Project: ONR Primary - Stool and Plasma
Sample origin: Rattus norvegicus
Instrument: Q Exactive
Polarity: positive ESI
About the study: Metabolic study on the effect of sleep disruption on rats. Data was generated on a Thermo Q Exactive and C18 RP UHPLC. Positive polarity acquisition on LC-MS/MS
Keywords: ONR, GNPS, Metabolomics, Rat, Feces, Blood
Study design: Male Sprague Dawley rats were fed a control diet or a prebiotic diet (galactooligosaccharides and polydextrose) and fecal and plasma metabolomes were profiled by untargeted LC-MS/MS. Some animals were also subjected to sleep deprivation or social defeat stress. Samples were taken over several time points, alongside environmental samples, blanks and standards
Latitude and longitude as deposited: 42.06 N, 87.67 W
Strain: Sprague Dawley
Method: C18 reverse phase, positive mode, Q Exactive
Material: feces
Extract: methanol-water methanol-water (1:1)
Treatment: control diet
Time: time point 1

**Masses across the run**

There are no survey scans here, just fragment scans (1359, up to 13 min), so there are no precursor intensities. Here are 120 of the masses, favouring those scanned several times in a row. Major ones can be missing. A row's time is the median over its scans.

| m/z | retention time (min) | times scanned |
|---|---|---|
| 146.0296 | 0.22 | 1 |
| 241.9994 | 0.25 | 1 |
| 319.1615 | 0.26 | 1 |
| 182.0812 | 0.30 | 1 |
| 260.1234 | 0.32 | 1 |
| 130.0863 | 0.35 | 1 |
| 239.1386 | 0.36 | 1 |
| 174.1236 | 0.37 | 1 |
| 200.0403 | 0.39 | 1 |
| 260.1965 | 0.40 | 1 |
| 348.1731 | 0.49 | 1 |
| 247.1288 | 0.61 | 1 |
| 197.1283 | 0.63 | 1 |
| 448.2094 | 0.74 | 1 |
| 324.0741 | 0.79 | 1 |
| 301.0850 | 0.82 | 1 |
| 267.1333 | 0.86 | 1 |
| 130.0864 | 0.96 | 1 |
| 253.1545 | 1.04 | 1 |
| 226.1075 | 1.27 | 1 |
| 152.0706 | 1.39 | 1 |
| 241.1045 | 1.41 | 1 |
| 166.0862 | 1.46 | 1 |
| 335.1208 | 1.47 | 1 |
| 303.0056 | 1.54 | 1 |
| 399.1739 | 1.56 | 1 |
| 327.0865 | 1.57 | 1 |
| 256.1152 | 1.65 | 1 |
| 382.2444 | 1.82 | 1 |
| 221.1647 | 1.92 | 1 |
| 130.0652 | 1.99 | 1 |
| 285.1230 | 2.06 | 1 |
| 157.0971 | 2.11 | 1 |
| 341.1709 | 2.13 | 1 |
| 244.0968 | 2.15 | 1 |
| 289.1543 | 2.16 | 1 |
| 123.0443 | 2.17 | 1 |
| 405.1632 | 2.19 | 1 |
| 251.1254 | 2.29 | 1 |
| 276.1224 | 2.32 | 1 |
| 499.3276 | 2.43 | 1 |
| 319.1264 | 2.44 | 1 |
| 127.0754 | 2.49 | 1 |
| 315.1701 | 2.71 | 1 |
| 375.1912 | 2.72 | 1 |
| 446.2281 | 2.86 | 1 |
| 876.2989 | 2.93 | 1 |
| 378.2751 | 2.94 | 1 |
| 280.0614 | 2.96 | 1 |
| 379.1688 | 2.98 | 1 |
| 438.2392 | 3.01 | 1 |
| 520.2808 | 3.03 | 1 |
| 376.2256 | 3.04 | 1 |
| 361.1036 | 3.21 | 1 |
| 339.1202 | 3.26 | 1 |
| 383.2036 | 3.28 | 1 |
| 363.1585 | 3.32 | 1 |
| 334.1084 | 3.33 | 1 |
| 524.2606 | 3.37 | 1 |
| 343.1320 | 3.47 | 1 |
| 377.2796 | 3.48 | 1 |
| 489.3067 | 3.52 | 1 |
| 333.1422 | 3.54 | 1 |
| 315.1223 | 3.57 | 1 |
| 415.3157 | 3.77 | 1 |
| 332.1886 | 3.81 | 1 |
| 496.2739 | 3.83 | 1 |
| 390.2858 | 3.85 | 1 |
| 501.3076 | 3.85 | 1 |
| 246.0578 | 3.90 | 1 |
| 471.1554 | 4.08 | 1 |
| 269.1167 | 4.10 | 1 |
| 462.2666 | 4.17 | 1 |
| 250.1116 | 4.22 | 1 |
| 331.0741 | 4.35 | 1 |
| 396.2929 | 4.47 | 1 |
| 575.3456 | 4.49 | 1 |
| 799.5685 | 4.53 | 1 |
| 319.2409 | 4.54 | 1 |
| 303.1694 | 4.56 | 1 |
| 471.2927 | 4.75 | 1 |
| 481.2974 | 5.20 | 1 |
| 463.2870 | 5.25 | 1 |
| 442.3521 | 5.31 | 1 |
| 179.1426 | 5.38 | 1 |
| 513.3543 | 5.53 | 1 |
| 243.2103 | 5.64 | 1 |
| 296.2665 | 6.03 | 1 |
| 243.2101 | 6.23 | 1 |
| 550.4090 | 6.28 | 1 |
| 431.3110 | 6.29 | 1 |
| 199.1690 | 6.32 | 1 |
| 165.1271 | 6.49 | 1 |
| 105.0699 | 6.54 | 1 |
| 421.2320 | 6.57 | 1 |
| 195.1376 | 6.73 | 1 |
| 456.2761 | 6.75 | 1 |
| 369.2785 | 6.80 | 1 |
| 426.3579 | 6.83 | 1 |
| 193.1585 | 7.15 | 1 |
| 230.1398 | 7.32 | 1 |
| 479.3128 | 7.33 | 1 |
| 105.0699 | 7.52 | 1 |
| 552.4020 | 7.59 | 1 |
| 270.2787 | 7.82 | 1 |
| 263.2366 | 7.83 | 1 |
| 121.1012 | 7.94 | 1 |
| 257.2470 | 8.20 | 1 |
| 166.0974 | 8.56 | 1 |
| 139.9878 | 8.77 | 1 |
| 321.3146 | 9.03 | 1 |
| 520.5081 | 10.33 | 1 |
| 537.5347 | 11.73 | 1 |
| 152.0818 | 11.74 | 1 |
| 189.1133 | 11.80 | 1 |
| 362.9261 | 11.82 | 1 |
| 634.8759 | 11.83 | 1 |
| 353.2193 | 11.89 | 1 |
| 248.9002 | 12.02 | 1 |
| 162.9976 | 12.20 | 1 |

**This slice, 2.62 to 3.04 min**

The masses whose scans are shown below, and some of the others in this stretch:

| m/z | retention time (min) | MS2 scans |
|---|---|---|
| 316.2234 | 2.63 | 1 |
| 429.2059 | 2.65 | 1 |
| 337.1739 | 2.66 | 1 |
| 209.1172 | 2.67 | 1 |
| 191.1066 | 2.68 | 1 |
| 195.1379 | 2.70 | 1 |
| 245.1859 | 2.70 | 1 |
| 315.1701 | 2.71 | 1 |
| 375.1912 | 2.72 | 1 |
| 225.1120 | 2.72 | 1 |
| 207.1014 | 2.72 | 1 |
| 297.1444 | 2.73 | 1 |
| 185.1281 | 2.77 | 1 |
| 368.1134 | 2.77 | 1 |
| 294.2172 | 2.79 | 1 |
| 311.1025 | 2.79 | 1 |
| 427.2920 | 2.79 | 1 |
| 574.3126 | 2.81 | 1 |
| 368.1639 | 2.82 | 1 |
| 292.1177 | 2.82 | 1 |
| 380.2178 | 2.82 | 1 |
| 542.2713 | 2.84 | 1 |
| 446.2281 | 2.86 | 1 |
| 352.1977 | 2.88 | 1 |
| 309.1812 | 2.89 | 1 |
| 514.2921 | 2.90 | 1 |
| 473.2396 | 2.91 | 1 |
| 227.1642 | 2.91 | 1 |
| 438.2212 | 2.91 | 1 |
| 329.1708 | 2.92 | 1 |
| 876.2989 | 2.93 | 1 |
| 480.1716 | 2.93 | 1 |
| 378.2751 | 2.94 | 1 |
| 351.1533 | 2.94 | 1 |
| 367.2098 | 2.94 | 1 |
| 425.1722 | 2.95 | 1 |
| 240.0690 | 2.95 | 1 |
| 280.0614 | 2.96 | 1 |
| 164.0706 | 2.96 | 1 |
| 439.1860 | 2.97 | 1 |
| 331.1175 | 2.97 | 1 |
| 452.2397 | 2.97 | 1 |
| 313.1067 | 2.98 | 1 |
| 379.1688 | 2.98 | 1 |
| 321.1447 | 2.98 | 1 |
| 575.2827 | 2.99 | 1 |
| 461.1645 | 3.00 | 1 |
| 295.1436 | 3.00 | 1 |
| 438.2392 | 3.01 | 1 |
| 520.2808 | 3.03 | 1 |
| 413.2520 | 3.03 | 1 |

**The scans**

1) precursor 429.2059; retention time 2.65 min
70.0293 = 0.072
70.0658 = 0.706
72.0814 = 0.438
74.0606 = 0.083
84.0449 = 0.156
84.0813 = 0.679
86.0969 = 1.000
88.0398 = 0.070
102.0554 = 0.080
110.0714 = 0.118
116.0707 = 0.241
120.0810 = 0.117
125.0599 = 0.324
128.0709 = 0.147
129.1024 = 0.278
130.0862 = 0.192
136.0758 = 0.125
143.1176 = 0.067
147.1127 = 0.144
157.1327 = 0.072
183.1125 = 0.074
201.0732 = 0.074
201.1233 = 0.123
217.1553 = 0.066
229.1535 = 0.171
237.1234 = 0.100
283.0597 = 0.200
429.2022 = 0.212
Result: Low-mass fragments fit 147.1127 C6H15N2O2+, 136.0758 C8H10NO+, 130.0862 C6H12NO2+, 129.1024 C6H13N2O+, 128.0709 C6H10NO2+, 125.0599 C7H9O2+, 120.0810 C8H10N+, 116.0707 C5H10NO2+, 110.0714 C5H8N3+, 102.0554 C4H8NO2+, 88.0398 C3H6NO2+, 86.0969 C5H12N+, 84.0813 C5H10N+, 84.0449 C4H6NO+, 74.0606 C3H8NO+, 72.0814 C4H10N+, 70.0658 C4H8N+, 70.0293 C3H4NO+. Commonly read as 86.0969 (leucine or isoleucine immonium), 84.0813 (lysine or pipecolate immonium), 84.0449 (glutamate or glutamine fragment), though other structures fit. No confident formula. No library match.

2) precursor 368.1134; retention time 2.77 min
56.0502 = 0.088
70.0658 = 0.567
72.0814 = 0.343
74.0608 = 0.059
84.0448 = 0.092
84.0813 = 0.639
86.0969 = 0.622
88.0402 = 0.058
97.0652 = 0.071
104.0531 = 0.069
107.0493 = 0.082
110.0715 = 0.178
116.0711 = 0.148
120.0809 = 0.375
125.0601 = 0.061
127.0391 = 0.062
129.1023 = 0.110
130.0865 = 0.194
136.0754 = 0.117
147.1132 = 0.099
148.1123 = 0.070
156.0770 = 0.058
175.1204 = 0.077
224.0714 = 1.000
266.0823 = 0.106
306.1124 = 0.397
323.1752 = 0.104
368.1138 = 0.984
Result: Low-mass fragments fit 156.0770 C6H10N3O2+, 148.1123 C10H14N+, 147.1132 C6H15N2O2+, 130.0865 C6H12NO2+, 129.1023 C6H13N2O+, 127.0391 C6H7O3+, 125.0601 C7H9O2+, 120.0809 C8H10N+, 116.0711 C5H10NO2+, 110.0715 C5H8N3+, 107.0493 C7H7O+, 97.0652 C6H9O+, 86.0969 C5H12N+, 84.0813 C5H10N+, 84.0448 C4H6NO+, 72.0814 C4H10N+, 70.0658 C4H8N+. Commonly read as 120.0809 (phenylalanine immonium), 110.0715 (histidine immonium), 86.0969 (leucine or isoleucine immonium), though other structures fit. Formula candidates: C21H14N5O2+, score 0.18. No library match.

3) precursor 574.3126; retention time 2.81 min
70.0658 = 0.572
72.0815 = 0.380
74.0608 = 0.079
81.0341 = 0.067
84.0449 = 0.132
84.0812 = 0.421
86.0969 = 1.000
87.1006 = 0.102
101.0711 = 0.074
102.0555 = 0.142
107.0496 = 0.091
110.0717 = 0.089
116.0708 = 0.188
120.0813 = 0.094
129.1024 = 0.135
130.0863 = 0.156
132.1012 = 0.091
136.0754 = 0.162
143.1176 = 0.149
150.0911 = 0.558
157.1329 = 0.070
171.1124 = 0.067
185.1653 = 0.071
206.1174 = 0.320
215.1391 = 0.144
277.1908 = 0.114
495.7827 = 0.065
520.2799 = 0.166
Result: Low-mass fragments fit 130.0863 C6H12NO2+, 129.1024 C6H13N2O+, 120.0813 C8H10N+, 116.0708 C5H10NO2+, 110.0717 C5H8N3+, 107.0496 C7H7O+, 102.0555 C4H8NO2+, 101.0711 C4H9N2O+, 86.0969 C5H12N+, 84.0812 C5H10N+, 84.0449 C4H6NO+, 81.0341 C5H5O+, 74.0608 C3H8NO+, 72.0815 C4H10N+, 70.0658 C4H8N+. Commonly read as 86.0969 (leucine or isoleucine immonium), 84.0812 (lysine or pipecolate immonium), 70.0658 (proline immonium), though other structures fit. No confident formula. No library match.

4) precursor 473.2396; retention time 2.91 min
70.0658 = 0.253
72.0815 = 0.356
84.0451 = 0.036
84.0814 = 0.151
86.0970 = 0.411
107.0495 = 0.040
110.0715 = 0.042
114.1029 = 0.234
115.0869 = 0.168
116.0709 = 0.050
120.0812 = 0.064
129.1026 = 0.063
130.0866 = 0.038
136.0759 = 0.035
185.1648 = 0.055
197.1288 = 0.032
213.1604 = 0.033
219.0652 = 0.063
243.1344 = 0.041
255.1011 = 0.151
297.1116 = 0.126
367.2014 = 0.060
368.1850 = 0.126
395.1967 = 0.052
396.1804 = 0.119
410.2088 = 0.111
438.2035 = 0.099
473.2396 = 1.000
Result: Losses from the precursor: H2O + NH3 to 438.2035. Low-mass fragments fit 136.0759 C8H10NO+, 130.0866 C6H12NO2+, 129.1026 C6H13N2O+, 120.0812 C8H10N+, 116.0709 C5H10NO2+, 115.0869 C5H11N2O+, 114.1029 C5H12N3+, 110.0715 C5H8N3+, 107.0495 C7H7O+, 86.0970 C5H12N+, 84.0814 C5H10N+, 84.0451 C4H6NO+, 72.0815 C4H10N+, 70.0658 C4H8N+. Commonly read as 120.0812 (phenylalanine immonium), 86.0970 (leucine or isoleucine immonium), 84.0814 (lysine or pipecolate immonium), though other structures fit. No confident formula. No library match.

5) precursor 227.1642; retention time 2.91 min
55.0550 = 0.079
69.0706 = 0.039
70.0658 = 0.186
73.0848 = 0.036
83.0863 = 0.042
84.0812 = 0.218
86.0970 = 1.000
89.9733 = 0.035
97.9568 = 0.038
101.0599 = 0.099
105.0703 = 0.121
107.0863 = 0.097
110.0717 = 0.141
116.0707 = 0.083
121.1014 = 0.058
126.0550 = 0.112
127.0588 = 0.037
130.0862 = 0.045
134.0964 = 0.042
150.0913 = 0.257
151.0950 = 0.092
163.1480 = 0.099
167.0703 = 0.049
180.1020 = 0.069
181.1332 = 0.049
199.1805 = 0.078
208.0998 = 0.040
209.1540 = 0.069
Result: Low-mass fragments fit 163.1480 C12H19+, 121.1014 C9H13+, 107.0863 C8H11+, 101.0599 C5H9O2+. No confident formula. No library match.

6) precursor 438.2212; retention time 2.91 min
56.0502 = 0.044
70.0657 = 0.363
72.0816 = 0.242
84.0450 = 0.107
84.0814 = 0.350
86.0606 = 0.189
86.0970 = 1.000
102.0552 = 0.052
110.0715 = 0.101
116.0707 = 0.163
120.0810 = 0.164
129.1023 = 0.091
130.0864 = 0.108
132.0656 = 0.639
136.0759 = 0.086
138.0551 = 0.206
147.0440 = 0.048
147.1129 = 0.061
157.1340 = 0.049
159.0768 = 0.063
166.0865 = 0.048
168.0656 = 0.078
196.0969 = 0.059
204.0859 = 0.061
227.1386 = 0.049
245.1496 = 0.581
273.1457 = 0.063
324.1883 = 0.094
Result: Low-mass fragments fit 168.0656 C8H10NO3+, 159.0768 C6H11N2O3+, 147.1129 C6H15N2O2+, 138.0551 C7H8NO2+, 136.0759 C8H10NO+, 132.0656 C5H10NO3+, 130.0864 C6H12NO2+, 129.1023 C6H13N2O+, 120.0810 C8H10N+, 116.0707 C5H10NO2+, 110.0715 C5H8N3+, 102.0552 C4H8NO2+, 86.0970 C5H12N+, 86.0606 C4H8NO+, 84.0814 C5H10N+, 84.0450 C4H6NO+, 70.0657 C4H8N+. Commonly read as 120.0810 (phenylalanine immonium), 86.0970 (leucine or isoleucine immonium), 84.0814 (lysine or pipecolate immonium), though other structures fit. No confident formula. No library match.

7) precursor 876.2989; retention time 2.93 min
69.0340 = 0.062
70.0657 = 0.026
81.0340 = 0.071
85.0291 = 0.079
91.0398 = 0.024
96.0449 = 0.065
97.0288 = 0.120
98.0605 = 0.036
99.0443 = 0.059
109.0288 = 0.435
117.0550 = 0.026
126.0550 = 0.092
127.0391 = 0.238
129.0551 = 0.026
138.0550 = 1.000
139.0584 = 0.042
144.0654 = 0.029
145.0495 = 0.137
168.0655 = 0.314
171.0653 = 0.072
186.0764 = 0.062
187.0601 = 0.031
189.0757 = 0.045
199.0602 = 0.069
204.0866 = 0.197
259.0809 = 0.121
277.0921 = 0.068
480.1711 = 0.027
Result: Best ion formula, uncertain: C34H54NO25+. (p = 0.58).
Peaks:
- 277.0921 C11H17O8+
- 259.0809 C11H15O7+
- 204.0866 C8H14NO5+
- 199.0602 C9H11O5+
- 189.0757 C8H13O5+
- 186.0764 C8H12NO4+
- 171.0653 C8H11O4+
- 168.0655 C8H10NO3+
- 145.0495 C6H9O4+
- 138.0550 C7H8NO2+
- 127.0391 C6H7O3+
- 126.0550 C6H8NO2+
- 109.0288 C6H5O2+
- 99.0443 C5H7O2+
- 97.0288 C5H5O2+
- 96.0449 C5H6NO+
- 85.0291 C4H5O2+
- 81.0340 C5H5O+
- 69.0340 C4H5O+

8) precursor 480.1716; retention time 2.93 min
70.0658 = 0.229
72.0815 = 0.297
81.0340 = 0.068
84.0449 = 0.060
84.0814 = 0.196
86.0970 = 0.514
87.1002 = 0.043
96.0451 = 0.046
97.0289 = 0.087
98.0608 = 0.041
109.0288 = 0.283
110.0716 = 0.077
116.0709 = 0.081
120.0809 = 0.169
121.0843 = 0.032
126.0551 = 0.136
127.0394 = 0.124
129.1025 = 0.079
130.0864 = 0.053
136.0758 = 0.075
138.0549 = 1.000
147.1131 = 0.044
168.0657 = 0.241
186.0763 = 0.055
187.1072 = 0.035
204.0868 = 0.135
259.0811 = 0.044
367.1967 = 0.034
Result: Formula candidates: C19H30NO13+, score 0.69. Under C19H30NO13+: fragment formulas: 259.0811 C11H15O7+, 204.0868 C8H14NO5+, 186.0763 C8H12NO4+, 168.0657 C8H10NO3+, 127.0394 C6H7O3+, 109.0288 C6H5O2+, 97.0289 C5H5O2+, 81.0340 C5H5O+. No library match.

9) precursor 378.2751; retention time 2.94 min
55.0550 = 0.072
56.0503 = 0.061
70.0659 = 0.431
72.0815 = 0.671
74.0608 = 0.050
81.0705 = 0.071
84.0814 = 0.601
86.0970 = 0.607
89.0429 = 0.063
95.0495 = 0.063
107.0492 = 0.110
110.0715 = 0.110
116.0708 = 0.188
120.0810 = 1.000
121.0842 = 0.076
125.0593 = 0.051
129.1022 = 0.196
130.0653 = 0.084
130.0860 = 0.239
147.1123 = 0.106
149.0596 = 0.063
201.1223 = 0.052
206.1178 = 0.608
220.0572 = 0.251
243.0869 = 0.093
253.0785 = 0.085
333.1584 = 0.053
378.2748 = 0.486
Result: Ion C21H36N3O3+, likely [M+H]+ of C21H35N3O3; structure open. (p = 0.76). Class: Phenols. A better scan would help confirm this.
Chance of each structure for C21H35N3O3 [M+H]+:
- 10% CCCCC(=O)NCCCCNCCCNC(=O)CCc1ccc(O)cc1 (in silico)
- 90% not listed
Peaks:
- 378.2748 C21H36N3O3+ (precursor)
- 206.1178 C12H16NO2+ (loss of C9H20N2O)
- 149.0596 C9H9O2+
- 147.1123 C6H15N2O2+
- 130.0860 C6H12NO2+
- 130.0653 C9H8N+
- 129.1022 C6H13N2O+
- 125.0593 C7H9O2+
- 120.0810 C8H10N+
- 116.0708 C5H10NO2+
- 110.0715 C5H8N3+
- 107.0492 C7H7O+
- 95.0495 C6H7O+
- 86.0970 C5H12N+
- 84.0814 C5H10N+
- 81.0705 C6H9+
- 74.0608 C3H8NO+
- 72.0815 C4H10N+
- 70.0659 C4H8N+
- 56.0503 C3H6N+
- 55.0550 C4H7+

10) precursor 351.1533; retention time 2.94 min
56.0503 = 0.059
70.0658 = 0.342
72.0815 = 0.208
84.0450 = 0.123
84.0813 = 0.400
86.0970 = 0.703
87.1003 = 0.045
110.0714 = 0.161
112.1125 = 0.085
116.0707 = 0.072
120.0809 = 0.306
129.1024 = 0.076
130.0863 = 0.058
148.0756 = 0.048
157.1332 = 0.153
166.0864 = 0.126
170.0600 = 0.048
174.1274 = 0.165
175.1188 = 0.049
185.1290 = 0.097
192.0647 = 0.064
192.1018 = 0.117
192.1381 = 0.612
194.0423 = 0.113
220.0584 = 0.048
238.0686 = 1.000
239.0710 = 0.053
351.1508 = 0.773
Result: Low-mass fragments fit 174.1274 C12H16N+, 130.0863 C6H12NO2+, 129.1024 C6H13N2O+, 120.0809 C8H10N+, 116.0707 C5H10NO2+, 112.1125 C7H14N+, 110.0714 C5H8N3+, 86.0970 C5H12N+, 84.0813 C5H10N+, 84.0450 C4H6NO+, 72.0815 C4H10N+, 70.0658 C4H8N+. Commonly read as 120.0809 (phenylalanine immonium), 110.0714 (histidine immonium), 86.0970 (leucine or isoleucine immonium), though other structures fit. No confident formula. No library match.

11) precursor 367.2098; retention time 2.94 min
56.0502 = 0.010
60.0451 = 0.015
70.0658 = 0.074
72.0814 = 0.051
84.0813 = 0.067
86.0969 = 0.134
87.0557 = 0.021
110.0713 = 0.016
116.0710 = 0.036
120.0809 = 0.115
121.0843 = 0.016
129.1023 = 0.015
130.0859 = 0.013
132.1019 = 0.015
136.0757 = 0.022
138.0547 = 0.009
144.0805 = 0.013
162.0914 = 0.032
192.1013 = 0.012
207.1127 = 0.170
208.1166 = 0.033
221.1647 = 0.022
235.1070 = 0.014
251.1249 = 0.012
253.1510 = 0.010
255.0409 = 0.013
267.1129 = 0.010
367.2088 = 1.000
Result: Low-mass fragments fit 144.0805 C10H10N+, 136.0757 C8H10NO+, 132.1019 C6H14NO2+, 129.1023 C6H13N2O+, 120.0809 C8H10N+, 116.0710 C5H10NO2+, 110.0713 C5H8N3+, 87.0557 C3H7N2O+, 86.0969 C5H12N+, 84.0813 C5H10N+, 72.0814 C4H10N+, 70.0658 C4H8N+, 60.0451 C2H6NO+, 56.0502 C3H6N+. Commonly read as 120.0809 (phenylalanine immonium), 86.0969 (leucine or isoleucine immonium), 84.0813 (lysine or pipecolate immonium), though other structures fit. No confident formula. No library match.

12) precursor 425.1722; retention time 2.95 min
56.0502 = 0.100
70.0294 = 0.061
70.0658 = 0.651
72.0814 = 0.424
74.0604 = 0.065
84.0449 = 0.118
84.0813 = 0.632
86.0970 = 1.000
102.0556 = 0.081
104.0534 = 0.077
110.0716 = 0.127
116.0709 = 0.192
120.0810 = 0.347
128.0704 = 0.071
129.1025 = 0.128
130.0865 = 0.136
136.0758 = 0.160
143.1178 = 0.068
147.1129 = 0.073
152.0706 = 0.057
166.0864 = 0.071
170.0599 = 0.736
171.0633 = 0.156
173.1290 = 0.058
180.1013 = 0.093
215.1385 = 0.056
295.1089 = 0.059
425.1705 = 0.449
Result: Low-mass fragments fit 173.1290 C8H17N2O2+, 152.0706 C8H10NO2+, 147.1129 C6H15N2O2+, 143.1178 C7H15N2O+, 136.0758 C8H10NO+, 130.0865 C6H12NO2+, 129.1025 C6H13N2O+, 120.0810 C8H10N+, 116.0709 C5H10NO2+, 110.0716 C5H8N3+, 102.0556 C4H8NO2+, 86.0970 C5H12N+, 84.0813 C5H10N+, 84.0449 C4H6NO+, 74.0604 C3H8NO+, 72.0814 C4H10N+, 70.0658 C4H8N+, 70.0294 C3H4NO+. Commonly read as 136.0758 (tyrosine immonium), 120.0810 (phenylalanine immonium), 86.0970 (leucine or isoleucine immonium), though other structures fit. Formula candidates: C19H26N6NaO2S+, score 0.25. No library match.

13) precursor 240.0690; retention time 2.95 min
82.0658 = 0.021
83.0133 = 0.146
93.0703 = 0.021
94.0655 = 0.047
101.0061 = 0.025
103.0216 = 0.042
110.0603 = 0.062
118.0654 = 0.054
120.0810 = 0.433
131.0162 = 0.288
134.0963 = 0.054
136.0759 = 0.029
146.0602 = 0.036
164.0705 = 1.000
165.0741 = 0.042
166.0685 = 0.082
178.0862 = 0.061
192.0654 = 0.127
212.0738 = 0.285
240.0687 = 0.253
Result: Best ion formula, uncertain: C11H14NO3S+. (p = 0.58).
Chance of each structure for C11H13NO3S [M+H]+:
- 10% CSCCC1C(=O)OCc2ccc(C=O)n21
- 90% not listed
Peaks:
- 240.0687 C11H14NO3S+ (precursor)
- 212.0738 C10H14NO2S+ (loss of CO)
- 192.0654 C10H10NO3+ (loss of CH4S)
- 178.0862 C10H12NO2+ (loss of CH2OS)
- 166.0685 C9H12NS+ (loss of C2H2O3)
- 164.0705 C9H10NO2+ (loss of C2H4OS)
- 134.0963 C9H12N+ (loss of C2H2O3S)
- 131.0162 C5H7O2S+ (loss of C6H7NO)
- 120.0810 C8H10N+ (loss of C3H4O3S)
- 118.0654 C8H8N+ (loss of C3H6O3S)
- 110.0603 C6H8NO+ (loss of C5H6O2S)
- 103.0216 C4H7OS+ (loss of C7H7NO2)
- 94.0655 C6H8N+ (loss of C5H6O3S)
- 83.0133 C4H3O2+ (loss of C7H11NOS)

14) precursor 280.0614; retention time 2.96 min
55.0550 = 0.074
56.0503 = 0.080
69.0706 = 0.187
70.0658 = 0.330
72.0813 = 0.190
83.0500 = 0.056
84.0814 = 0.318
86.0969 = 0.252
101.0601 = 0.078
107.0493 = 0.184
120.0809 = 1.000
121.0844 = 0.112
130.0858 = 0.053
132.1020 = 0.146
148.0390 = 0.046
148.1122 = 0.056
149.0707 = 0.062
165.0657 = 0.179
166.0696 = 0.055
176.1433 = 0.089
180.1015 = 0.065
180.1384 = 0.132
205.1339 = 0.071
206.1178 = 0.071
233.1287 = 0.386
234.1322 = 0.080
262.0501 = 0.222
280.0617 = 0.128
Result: Low-mass fragments fit 132.1020 C6H14NO2+, 101.0601 C5H9O2+, 86.0969 C5H12N+, 84.0814 C5H10N+, 72.0813 C4H10N+, 70.0658 C4H8N+, 69.0706 C5H9+. Commonly read as 86.0969 (leucine or isoleucine immonium), 84.0814 (lysine or pipecolate immonium), 70.0658 (proline immonium), though other structures fit. No confident formula. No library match.

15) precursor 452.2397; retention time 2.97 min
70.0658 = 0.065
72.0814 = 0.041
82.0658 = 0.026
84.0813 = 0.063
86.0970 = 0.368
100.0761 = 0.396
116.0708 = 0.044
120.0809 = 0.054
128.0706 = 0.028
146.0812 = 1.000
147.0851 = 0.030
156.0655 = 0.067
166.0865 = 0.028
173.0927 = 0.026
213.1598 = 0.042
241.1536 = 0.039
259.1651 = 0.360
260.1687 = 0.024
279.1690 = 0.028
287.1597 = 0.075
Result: Ion C22H34N3O7+, likely [M+H]+ of C22H33N3O7; structure open. (p = 0.90). Class: Carboxylic acids and derivatives.
Peaks:
- 287.1597 C13H23N2O5+ (loss of C9H11NO2)
- 259.1651 C12H23N2O4+ (loss of C10H11NO3)
- 213.1598 C11H21N2O2+
- 156.0655 C7H10NO3+
- 146.0812 C6H12NO3+
- 120.0809 C8H10N+
- 116.0708 C5H10NO2+
- 100.0761 C5H10NO+
- 86.0970 C5H12N+
- 84.0813 C5H10N+
- 72.0814 C4H10N+
- 70.0658 C4H8N+

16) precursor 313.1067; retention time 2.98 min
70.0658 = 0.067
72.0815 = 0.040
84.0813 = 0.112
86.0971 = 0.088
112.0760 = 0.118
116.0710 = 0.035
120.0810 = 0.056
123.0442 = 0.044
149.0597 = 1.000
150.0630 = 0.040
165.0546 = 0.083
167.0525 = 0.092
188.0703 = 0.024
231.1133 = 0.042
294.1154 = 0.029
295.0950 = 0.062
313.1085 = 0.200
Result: Low-mass fragments fit 120.0810 C8H10N+, 112.0760 C6H10NO+, 86.0971 C5H12N+, 84.0813 C5H10N+, 70.0658 C4H8N+. No confident formula. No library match.

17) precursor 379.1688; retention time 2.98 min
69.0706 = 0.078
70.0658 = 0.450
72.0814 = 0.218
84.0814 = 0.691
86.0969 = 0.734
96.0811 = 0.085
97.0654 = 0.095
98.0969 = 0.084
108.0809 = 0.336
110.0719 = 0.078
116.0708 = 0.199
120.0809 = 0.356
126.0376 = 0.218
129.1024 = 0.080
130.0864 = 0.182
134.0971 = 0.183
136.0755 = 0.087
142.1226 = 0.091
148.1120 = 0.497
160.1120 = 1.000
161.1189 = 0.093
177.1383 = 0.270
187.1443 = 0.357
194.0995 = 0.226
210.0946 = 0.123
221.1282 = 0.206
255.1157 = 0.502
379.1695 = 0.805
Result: Low-mass fragments fit 160.1120 C11H14N+, 148.1120 C10H14N+, 142.1226 C8H16NO+, 134.0971 C9H12N+, 130.0864 C6H12NO2+, 129.1024 C6H13N2O+, 120.0809 C8H10N+, 116.0708 C5H10NO2+, 108.0809 C7H10N+, 98.0969 C6H12N+, 97.0654 C6H9O+, 96.0811 C6H10N+, 86.0969 C5H12N+, 84.0814 C5H10N+, 72.0814 C4H10N+, 70.0658 C4H8N+, 69.0706 C5H9+. Commonly read as 120.0809 (phenylalanine immonium), 86.0969 (leucine or isoleucine immonium), 84.0814 (lysine or pipecolate immonium), though other structures fit. Formula candidates: C19H27N2O4S+, score 0.16. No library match.

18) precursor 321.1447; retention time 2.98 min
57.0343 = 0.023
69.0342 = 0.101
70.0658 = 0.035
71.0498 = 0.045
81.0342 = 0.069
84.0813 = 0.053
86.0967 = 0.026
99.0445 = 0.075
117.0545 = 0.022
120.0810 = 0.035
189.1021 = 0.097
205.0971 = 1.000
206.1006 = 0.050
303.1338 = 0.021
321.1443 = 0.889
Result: Formula candidates: C16H21N2O5+, score 0.86. Top candidate: [M+H]+ of C16H20N2O5. Under C16H21N2O5+: fragment formulas: 205.0971 C11H13N2O2+, 189.1021 C11H13N2O+, 99.0445 C5H7O2+, 84.0813 C5H10N+, 81.0342 C5H5O+, 71.0498 C4H7O+, 69.0342 C4H5O+. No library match.

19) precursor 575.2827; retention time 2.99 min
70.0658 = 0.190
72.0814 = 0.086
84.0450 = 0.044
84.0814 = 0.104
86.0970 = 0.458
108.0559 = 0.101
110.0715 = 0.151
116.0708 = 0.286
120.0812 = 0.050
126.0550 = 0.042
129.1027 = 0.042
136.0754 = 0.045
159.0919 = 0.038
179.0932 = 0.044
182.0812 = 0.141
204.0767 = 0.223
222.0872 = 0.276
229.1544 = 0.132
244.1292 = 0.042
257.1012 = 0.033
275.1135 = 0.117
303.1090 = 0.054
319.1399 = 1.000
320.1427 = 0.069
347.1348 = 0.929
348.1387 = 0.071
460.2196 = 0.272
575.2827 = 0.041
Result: Low-mass fragments fit 116.0708 C5H10NO2+, 110.0715 C5H8N3+, 108.0559 C5H6N3+, 86.0970 C5H12N+, 84.0814 C5H10N+, 72.0814 C4H10N+, 70.0658 C4H8N+. Commonly read as 110.0715 (histidine immonium), 86.0970 (leucine or isoleucine immonium), 70.0658 (proline immonium), though other structures fit. No confident formula. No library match.

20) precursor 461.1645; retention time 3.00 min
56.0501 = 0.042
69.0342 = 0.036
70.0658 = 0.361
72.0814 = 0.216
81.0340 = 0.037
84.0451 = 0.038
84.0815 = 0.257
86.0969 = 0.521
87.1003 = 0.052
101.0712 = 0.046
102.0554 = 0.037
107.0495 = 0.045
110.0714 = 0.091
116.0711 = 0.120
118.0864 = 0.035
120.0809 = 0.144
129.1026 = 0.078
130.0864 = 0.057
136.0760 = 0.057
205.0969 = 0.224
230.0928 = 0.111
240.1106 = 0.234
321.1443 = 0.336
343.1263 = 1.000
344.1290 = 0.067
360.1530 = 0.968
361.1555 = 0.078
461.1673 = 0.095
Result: Low-mass fragments fit 136.0760 C8H10NO+, 130.0864 C6H12NO2+, 129.1026 C6H13N2O+, 120.0809 C8H10N+, 116.0711 C5H10NO2+, 110.0714 C5H8N3+, 86.0969 C5H12N+, 84.0815 C5H10N+, 72.0814 C4H10N+, 70.0658 C4H8N+. Commonly read as 86.0969 (leucine or isoleucine immonium), 84.0815 (lysine or pipecolate immonium), 70.0658 (proline immonium), though other structures fit. No confident formula. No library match.

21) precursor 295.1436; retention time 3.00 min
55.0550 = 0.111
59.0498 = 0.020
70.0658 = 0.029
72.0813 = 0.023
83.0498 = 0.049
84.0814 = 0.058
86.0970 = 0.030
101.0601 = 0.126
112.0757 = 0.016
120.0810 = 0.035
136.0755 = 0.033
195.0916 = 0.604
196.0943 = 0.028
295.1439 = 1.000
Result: Tentatively 5-(2-phenylbenzimidazol-1-yl)pentanoic acid, O=C(O)CCCCn1c(-c2ccccc2)nc2ccccc21 (C18H18N2O2, [M+H]+). (p = 0.60).
Chance of each structure for C18H18N2O2 [M+H]+:
- 60% 5-(2-phenylbenzimidazol-1-yl)pentanoic acid, O=C(O)CCCCn1c(-c2ccccc2)nc2ccccc21
- 3% 5-(acridin-9-ylamino)pentanoic acid, O=C(O)CCCCNc1c2ccccc2nc2ccccc12
- 37% not listed
Peaks:
- 295.1439 C18H19N2O2+ (precursor)
- 195.0916 C13H11N2+ (loss of C5H8O2)
- 136.0755 C8H10NO+ (loss of C10H9NO)
- 120.0810 C8H10N+ (loss of C10H9NO2)
- 101.0601 C5H9O2+ (loss of C13H10N2)
- 86.0970 C5H12N+
- 84.0814 C5H10N+
- 83.0498 C5H7O+
- 70.0658 C4H8N+
- 55.0550 C4H7+

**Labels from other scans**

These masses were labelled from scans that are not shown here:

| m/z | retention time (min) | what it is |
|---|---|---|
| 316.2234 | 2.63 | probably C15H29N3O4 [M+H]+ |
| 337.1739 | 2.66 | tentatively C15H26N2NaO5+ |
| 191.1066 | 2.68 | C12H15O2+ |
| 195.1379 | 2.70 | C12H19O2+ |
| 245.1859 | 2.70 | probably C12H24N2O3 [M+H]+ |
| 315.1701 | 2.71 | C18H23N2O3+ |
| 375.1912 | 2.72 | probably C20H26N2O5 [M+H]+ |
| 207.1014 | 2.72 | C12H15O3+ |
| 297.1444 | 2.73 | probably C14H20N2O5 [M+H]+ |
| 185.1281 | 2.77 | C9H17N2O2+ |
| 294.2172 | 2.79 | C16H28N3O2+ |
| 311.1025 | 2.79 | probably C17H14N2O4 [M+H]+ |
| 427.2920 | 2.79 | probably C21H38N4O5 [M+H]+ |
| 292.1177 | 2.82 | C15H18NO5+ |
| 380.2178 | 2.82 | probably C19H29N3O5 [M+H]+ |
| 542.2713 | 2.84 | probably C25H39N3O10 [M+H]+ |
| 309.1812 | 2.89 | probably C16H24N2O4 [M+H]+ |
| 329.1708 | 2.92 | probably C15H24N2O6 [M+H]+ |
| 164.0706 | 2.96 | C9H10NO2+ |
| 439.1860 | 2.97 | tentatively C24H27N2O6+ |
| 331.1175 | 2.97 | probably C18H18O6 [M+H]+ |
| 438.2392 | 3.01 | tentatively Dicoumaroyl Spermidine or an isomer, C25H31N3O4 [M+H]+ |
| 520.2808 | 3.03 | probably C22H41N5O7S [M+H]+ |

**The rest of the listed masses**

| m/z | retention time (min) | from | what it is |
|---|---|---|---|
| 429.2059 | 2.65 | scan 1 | unlabelled |
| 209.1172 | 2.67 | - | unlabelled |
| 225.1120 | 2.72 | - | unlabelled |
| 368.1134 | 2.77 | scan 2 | unlabelled |
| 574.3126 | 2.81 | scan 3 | unlabelled |
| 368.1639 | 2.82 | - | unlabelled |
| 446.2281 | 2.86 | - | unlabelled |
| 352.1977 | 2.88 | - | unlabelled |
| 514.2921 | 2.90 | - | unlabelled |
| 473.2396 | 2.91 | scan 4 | unlabelled |
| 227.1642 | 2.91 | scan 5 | unlabelled |
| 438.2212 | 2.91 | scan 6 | unlabelled |
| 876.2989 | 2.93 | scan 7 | tentatively C34H54NO25+ |
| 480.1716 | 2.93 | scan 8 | unlabelled |
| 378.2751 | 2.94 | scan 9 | probably C21H35N3O3 [M+H]+ |
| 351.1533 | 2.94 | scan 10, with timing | probably [M+Na]+ of the molecule that gives 329.1708 (C15H24N2O6) |
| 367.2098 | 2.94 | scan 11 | unlabelled |
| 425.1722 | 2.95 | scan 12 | unlabelled |
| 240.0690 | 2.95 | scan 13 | tentatively C11H14NO3S+ |
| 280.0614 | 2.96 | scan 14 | unlabelled |
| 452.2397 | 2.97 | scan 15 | probably C22H33N3O7 [M+H]+ |
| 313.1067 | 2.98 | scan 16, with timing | probably [M+H-H2O]+ of the molecule that gives 331.1175 (C18H18O6) |
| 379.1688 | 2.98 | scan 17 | unlabelled |
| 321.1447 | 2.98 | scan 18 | unlabelled |
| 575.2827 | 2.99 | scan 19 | unlabelled |
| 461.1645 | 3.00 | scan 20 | unlabelled |
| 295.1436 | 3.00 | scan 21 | tentatively 5-(2-phenylbenzimidazol-1-yl)pentanoic acid, C18H18N2O2 [M+H]+ |
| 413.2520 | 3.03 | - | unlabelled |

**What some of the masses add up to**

- At 2.92 min, 2 masses probably come from one molecule, C15H24N2O6: 329.1708 [M+H]+ and 351.1533 [M+Na]+.
- At 2.97 min, 2 masses probably come from one molecule, C18H18O6: 331.1175 [M+H]+ and 313.1067 [M+H-H2O]+.